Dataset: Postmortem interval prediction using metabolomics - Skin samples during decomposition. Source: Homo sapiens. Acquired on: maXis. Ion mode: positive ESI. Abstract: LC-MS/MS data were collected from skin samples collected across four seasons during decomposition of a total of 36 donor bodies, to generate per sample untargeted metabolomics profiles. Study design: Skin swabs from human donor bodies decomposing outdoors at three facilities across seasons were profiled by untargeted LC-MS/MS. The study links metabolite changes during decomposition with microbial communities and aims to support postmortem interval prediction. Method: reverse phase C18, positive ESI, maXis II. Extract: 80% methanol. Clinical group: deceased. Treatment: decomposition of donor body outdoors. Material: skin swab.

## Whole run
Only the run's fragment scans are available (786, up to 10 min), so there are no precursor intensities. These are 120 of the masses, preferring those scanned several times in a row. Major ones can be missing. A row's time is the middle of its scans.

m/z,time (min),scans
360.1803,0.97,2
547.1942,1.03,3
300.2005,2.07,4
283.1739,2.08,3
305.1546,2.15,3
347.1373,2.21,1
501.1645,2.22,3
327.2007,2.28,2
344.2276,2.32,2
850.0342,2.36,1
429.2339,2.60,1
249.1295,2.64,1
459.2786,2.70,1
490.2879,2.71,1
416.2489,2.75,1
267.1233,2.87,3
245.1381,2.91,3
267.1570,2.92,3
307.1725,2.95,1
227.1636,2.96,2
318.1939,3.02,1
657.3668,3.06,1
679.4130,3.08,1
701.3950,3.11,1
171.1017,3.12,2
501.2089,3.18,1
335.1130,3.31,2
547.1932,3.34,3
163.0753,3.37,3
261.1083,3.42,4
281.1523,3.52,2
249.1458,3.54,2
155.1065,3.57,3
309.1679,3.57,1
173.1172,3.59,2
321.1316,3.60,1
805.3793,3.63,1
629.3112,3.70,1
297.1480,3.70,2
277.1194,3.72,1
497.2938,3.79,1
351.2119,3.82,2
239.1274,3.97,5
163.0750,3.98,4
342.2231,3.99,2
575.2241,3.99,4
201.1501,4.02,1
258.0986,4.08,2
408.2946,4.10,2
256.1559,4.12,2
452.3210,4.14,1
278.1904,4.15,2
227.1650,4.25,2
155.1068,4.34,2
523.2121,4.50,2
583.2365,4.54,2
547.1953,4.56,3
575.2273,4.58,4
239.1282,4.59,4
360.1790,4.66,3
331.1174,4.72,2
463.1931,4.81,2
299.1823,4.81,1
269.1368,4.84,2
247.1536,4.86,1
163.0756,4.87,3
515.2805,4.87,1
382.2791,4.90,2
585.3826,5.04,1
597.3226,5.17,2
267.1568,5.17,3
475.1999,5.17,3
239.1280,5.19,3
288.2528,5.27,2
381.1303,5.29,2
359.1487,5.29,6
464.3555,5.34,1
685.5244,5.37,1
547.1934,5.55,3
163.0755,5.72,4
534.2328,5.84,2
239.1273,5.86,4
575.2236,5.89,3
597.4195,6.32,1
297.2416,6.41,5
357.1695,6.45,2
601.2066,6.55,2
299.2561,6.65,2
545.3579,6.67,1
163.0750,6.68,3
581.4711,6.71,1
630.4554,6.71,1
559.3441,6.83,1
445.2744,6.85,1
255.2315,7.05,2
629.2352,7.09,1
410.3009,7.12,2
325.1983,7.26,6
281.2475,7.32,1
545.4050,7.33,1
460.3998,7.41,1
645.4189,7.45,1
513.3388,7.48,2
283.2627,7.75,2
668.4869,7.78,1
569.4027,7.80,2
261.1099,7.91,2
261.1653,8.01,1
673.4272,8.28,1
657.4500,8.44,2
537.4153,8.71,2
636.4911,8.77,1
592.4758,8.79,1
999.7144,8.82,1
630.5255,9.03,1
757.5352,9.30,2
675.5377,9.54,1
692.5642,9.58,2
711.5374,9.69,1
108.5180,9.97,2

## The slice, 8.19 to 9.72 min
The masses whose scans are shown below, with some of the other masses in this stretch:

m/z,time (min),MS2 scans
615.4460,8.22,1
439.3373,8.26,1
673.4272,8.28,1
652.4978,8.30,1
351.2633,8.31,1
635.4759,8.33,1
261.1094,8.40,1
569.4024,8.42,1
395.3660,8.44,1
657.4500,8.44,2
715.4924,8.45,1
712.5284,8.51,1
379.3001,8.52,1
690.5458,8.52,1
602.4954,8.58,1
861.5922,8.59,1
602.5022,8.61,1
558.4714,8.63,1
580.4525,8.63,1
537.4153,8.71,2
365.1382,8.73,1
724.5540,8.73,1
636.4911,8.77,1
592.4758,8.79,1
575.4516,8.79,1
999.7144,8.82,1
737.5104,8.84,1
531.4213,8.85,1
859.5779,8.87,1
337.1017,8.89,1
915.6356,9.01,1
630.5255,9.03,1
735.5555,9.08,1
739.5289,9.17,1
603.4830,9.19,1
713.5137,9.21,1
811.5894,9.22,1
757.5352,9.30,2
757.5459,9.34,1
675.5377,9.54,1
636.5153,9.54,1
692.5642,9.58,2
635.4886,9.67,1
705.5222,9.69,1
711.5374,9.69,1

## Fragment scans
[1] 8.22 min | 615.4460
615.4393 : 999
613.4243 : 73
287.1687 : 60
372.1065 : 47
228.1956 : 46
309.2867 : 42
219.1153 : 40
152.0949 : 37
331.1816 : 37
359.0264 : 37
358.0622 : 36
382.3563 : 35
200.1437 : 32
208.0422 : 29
Best ion formula, uncertain: C32H64NaO9+. Another ion of the same compound would help confirm this.

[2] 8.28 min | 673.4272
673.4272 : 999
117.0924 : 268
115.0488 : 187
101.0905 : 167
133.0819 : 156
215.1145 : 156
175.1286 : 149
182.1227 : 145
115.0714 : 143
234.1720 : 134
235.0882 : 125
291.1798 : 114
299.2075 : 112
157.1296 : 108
The ion is C34H66KO10+. Another ion of the same compound would help confirm this.

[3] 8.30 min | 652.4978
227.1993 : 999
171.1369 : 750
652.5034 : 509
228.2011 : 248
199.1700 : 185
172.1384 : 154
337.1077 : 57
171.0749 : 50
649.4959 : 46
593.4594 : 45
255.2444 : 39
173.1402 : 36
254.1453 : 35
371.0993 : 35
Tentatively CCCCCCCCCCCC(=O)OCCOCCOCCOCCOCCOCCOCCOC(=O)CCCCCCC or a related isomer (C34H66O10, [M+NH4]+).
Peak formulas, by exact mass: m/z 171.1369 C10H19O2+ | m/z 199.1700 C12H23O2+ | m/z 227.1993 C14H27O2+ | m/z 593.4594 C32H65O9+ (loss of C2H5NO) | m/z 652.5034 C34H70NO10+ precursor

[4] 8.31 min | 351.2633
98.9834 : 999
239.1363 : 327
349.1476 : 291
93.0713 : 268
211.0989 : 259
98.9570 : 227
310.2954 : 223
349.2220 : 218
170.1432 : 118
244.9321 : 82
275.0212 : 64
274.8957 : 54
The ion is C18H40O4P+. A better scan would help confirm this. Much of the strong signal is not assigned to this ion.

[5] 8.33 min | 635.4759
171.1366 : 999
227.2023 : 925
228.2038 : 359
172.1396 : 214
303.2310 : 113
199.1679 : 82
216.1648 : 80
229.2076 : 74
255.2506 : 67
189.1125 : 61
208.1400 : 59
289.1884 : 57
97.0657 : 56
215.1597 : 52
Elutes with scan 3, and together they fit one molecule, C34H66O10, as [M+NH4]+ there and [M+H]+ here. Tentatively CCCCCCCCCCCC(=O)OCCOCCOCCOCCOCCOCCOCCOC(=O)CCCCCCC or a related isomer (C34H66O10, [M+H]+).
Peak formulas, by exact mass: m/z 97.0657 C6H9O+ | m/z 171.1366 C10H19O2+ | m/z 189.1125 C9H17O4+ | m/z 199.1679 C12H23O2+ | m/z 227.2023 C14H27O2+ | m/z 303.2310 C20H31O2+

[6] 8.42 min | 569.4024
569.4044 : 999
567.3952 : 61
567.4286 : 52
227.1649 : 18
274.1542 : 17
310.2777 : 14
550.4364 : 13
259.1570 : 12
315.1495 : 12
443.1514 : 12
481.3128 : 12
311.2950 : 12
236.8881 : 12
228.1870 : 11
The ion is C30H58NaO8+. Another ion of the same compound would help confirm this.

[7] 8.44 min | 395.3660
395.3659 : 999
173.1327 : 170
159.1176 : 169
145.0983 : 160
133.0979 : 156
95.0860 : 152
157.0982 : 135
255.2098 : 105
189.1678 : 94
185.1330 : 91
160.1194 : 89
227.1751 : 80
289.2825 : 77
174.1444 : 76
Best ion formula, uncertain: C29H47+.

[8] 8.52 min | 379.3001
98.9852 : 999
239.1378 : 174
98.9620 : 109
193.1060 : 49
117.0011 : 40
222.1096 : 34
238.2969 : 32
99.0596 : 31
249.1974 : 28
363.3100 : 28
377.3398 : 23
Best ion formula, uncertain: C20H44O4P+. A better scan would help confirm this.
Peak formulas, by exact mass: m/z 98.9852 H4O4P+
Candidates for C20H43O4P [M+H]+, with the chance of each: didecyl hydrogen phosphate, CCCCCCCCCCOP(=O)(O)OCCCCCCCCCC (15%) | not listed (85%)

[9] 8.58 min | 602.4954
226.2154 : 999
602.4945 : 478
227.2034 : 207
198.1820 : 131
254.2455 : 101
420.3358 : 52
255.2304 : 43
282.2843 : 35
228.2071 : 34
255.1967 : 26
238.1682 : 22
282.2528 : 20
Ion C34H68NO7+, likely [M+H]+ of C34H67NO7; structure open.
Peak formulas, by exact mass: m/z 226.2154 C14H28NO+ | m/z 254.2455 C16H32NO+ | m/z 255.2304 C16H31O2+ | m/z 420.3358 C22H46NO6+ | m/z 602.4945 C34H68NO7+ precursor
Candidates for C34H67NO7 [M+H]+, with the chance of each: CCCCCCCCCCCC(=O)NCCOCCOCCOCCOCCOC(=O)CCCCCCCCCCC (in silico) (10%) | not listed (90%)

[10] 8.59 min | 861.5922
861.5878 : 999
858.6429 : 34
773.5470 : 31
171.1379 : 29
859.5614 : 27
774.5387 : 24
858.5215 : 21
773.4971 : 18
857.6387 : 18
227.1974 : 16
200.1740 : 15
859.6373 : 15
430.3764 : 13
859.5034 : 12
The ion is C44H86NaO14+. Another ion of the same compound would help confirm this.

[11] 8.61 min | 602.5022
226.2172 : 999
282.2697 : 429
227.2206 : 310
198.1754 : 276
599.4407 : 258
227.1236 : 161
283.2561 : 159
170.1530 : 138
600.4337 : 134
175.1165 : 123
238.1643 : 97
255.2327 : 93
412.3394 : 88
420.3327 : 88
The ion is C34H68NO7+. A better scan would help confirm this.

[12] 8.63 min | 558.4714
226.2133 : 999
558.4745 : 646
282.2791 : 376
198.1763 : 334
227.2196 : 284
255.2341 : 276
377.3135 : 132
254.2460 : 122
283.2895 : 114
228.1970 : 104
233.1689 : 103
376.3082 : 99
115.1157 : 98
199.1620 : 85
Best ion formula, uncertain: C32H64NO6+.

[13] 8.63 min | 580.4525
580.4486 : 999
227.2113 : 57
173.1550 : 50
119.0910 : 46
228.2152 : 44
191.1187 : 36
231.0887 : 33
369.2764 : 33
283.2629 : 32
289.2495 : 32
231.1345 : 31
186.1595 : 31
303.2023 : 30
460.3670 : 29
Best ion formula, uncertain: C32H63NNaO6+. Another ion of the same compound would help confirm this.

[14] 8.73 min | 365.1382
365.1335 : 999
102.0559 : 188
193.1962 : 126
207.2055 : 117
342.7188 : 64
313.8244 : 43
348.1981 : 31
Best ion formula, uncertain: C20H22NaO5+. Another ion of the same compound would help confirm this.

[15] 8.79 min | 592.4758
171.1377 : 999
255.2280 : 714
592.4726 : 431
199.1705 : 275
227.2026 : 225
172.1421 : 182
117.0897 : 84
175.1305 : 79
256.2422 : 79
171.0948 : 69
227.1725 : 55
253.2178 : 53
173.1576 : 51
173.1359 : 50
Ion C32H66NO8+, likely [M+NH4]+ of C32H62O8; structure open. A better scan would help confirm this.
Peak formulas, by exact mass: m/z 117.0897 C6H13O2+ | m/z 171.1377 C10H19O2+ | m/z 199.1705 C12H23O2+ | m/z 227.2026 C14H27O2+ | m/z 253.2178 C16H29O2+ | m/z 592.4726 C32H66NO8+ precursor
Candidates for C32H62O8 [M+NH4]+, with the chance of each: CCCCCCCCCCCCCC(=O)OCCOCCOCCOCCOCCOC(=O)CCCCCCC (in silico) (16%) | CCCCCCCCCCCC(=O)OCCOCCOCCOCCOCCOC(=O)CCCCCCCCC (3%) | not listed (81%)

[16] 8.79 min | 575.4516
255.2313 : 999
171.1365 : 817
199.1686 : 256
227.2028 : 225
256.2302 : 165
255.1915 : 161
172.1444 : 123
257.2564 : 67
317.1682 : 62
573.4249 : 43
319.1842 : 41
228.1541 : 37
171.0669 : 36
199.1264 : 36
Elutes with scan 15, and the two masses fit one molecule, C32H62O8, as [M+NH4]+ there and [M+H]+ here. The ion is then C32H63O8+.
Peak formulas, by exact mass: m/z 171.1365 C10H19O2+ | m/z 199.1686 C12H23O2+ | m/z 227.2028 C14H27O2+ | m/z 255.2313 C16H31O2+
Candidates for C32H62O8 [M+H]+, with the chance of each: CCCCCCCCCCCCCC(=O)OCCOCCOCCOCCOCCOC(=O)CCCCCCC (in silico) (16%) | not listed (84%)

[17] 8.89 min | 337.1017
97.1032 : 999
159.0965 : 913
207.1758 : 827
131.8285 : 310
Best ion formula, uncertain: C18H18NaO5+. Another ion of the same compound would help confirm this.

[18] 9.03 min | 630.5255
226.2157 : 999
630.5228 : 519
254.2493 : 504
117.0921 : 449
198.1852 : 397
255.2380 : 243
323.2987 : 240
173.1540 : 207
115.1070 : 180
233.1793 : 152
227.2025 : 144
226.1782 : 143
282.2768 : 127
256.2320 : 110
Unknown.

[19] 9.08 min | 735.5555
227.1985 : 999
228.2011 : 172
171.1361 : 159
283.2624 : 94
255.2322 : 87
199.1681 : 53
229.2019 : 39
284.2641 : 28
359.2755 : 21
Best ion formula, uncertain: C40H79O11+. A better scan would help confirm this.
Peak formulas, by exact mass: m/z 171.1361 C10H19O2+ | m/z 199.1681 C12H23O2+ | m/z 227.1985 C14H27O2+ | m/z 255.2322 C16H31O2+ | m/z 283.2624 C18H35O2+

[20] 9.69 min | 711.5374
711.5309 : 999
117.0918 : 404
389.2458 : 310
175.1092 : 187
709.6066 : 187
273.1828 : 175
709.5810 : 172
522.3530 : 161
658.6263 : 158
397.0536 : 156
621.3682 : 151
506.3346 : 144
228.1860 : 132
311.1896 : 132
No confident match or formula.

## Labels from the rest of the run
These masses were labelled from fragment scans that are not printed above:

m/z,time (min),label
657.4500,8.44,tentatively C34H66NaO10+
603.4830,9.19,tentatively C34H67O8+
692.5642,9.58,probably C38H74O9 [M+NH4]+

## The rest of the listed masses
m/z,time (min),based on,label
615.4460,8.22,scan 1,tentatively C32H64NaO9+
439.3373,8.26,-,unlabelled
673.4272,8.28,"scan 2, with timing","probably [M+K]+ of the molecule that gives 635.4759 (C34H66O10), usually a lab contaminant"
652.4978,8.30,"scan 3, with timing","probably [M+NH4]+ of the molecule that gives 635.4759 (C34H66O10), usually a lab contaminant"
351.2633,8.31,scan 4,probably C18H40O4P+ (the spectrum may be mixed)
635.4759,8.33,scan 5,"tentatively CCCCCCCCCCCC(=O)OCCOCCOCCOCCOCCOCCOCCOC(=O)CCCCCCC or an isomer, C34H66O10 [M+H]+, usually a lab contaminant"
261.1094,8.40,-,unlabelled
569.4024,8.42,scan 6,probably C30H58NaO8+
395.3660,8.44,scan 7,tentatively C29H47+
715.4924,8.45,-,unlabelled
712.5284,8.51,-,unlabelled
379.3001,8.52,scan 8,tentatively C20H44O4P+
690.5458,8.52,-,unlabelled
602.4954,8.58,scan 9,probably C34H67NO7 [M+H]+
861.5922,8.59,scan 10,probably C44H86NaO14+
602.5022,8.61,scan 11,probably C34H68NO7+
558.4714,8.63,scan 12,tentatively C32H64NO6+
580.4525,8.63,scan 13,tentatively C32H63NNaO6+
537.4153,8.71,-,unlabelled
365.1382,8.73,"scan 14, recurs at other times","tentatively C20H22NaO5+ (perhaps background, or a peak's tail)"
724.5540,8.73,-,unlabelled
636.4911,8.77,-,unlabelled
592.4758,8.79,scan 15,probably C32H62O8 [M+NH4]+
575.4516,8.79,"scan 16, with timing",probably [M+H]+ of the molecule that gives 592.4758 (C32H62O8)
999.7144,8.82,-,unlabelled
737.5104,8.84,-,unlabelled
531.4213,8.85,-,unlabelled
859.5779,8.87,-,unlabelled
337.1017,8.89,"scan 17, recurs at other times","tentatively C18H18NaO5+ (perhaps background, or a peak's tail)"
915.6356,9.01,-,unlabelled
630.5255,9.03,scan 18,unlabelled
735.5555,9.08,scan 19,tentatively C40H79O11+
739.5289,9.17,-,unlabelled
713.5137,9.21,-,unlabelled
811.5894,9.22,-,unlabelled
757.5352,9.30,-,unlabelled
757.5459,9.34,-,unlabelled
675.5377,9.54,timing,probably [M+H]+ of the molecule that gives 692.5642 (C38H74O9)
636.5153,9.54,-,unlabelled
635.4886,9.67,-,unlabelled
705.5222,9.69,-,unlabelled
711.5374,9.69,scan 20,unlabelled

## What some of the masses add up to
- At 8.33 min, 3 masses probably come from one molecule, tentatively CCCCCCCCCCCC(=O)OCCOCCOCCOCCOCCOCCOCCOC(=O)CCCCCCC or an isomer (C34H66O10), usually a lab contaminant: 635.4759 [M+H]+, 652.4978 [M+NH4]+ and 673.4272 [M+K]+.
- At 8.79 min, 2 masses probably come from one molecule, C32H62O8: 592.4758 [M+NH4]+ and 575.4516 [M+H]+.
- At 9.58 min, 2 masses probably come from one molecule, C38H74O9: 692.5642 [M+NH4]+ and 675.5377 [M+H]+.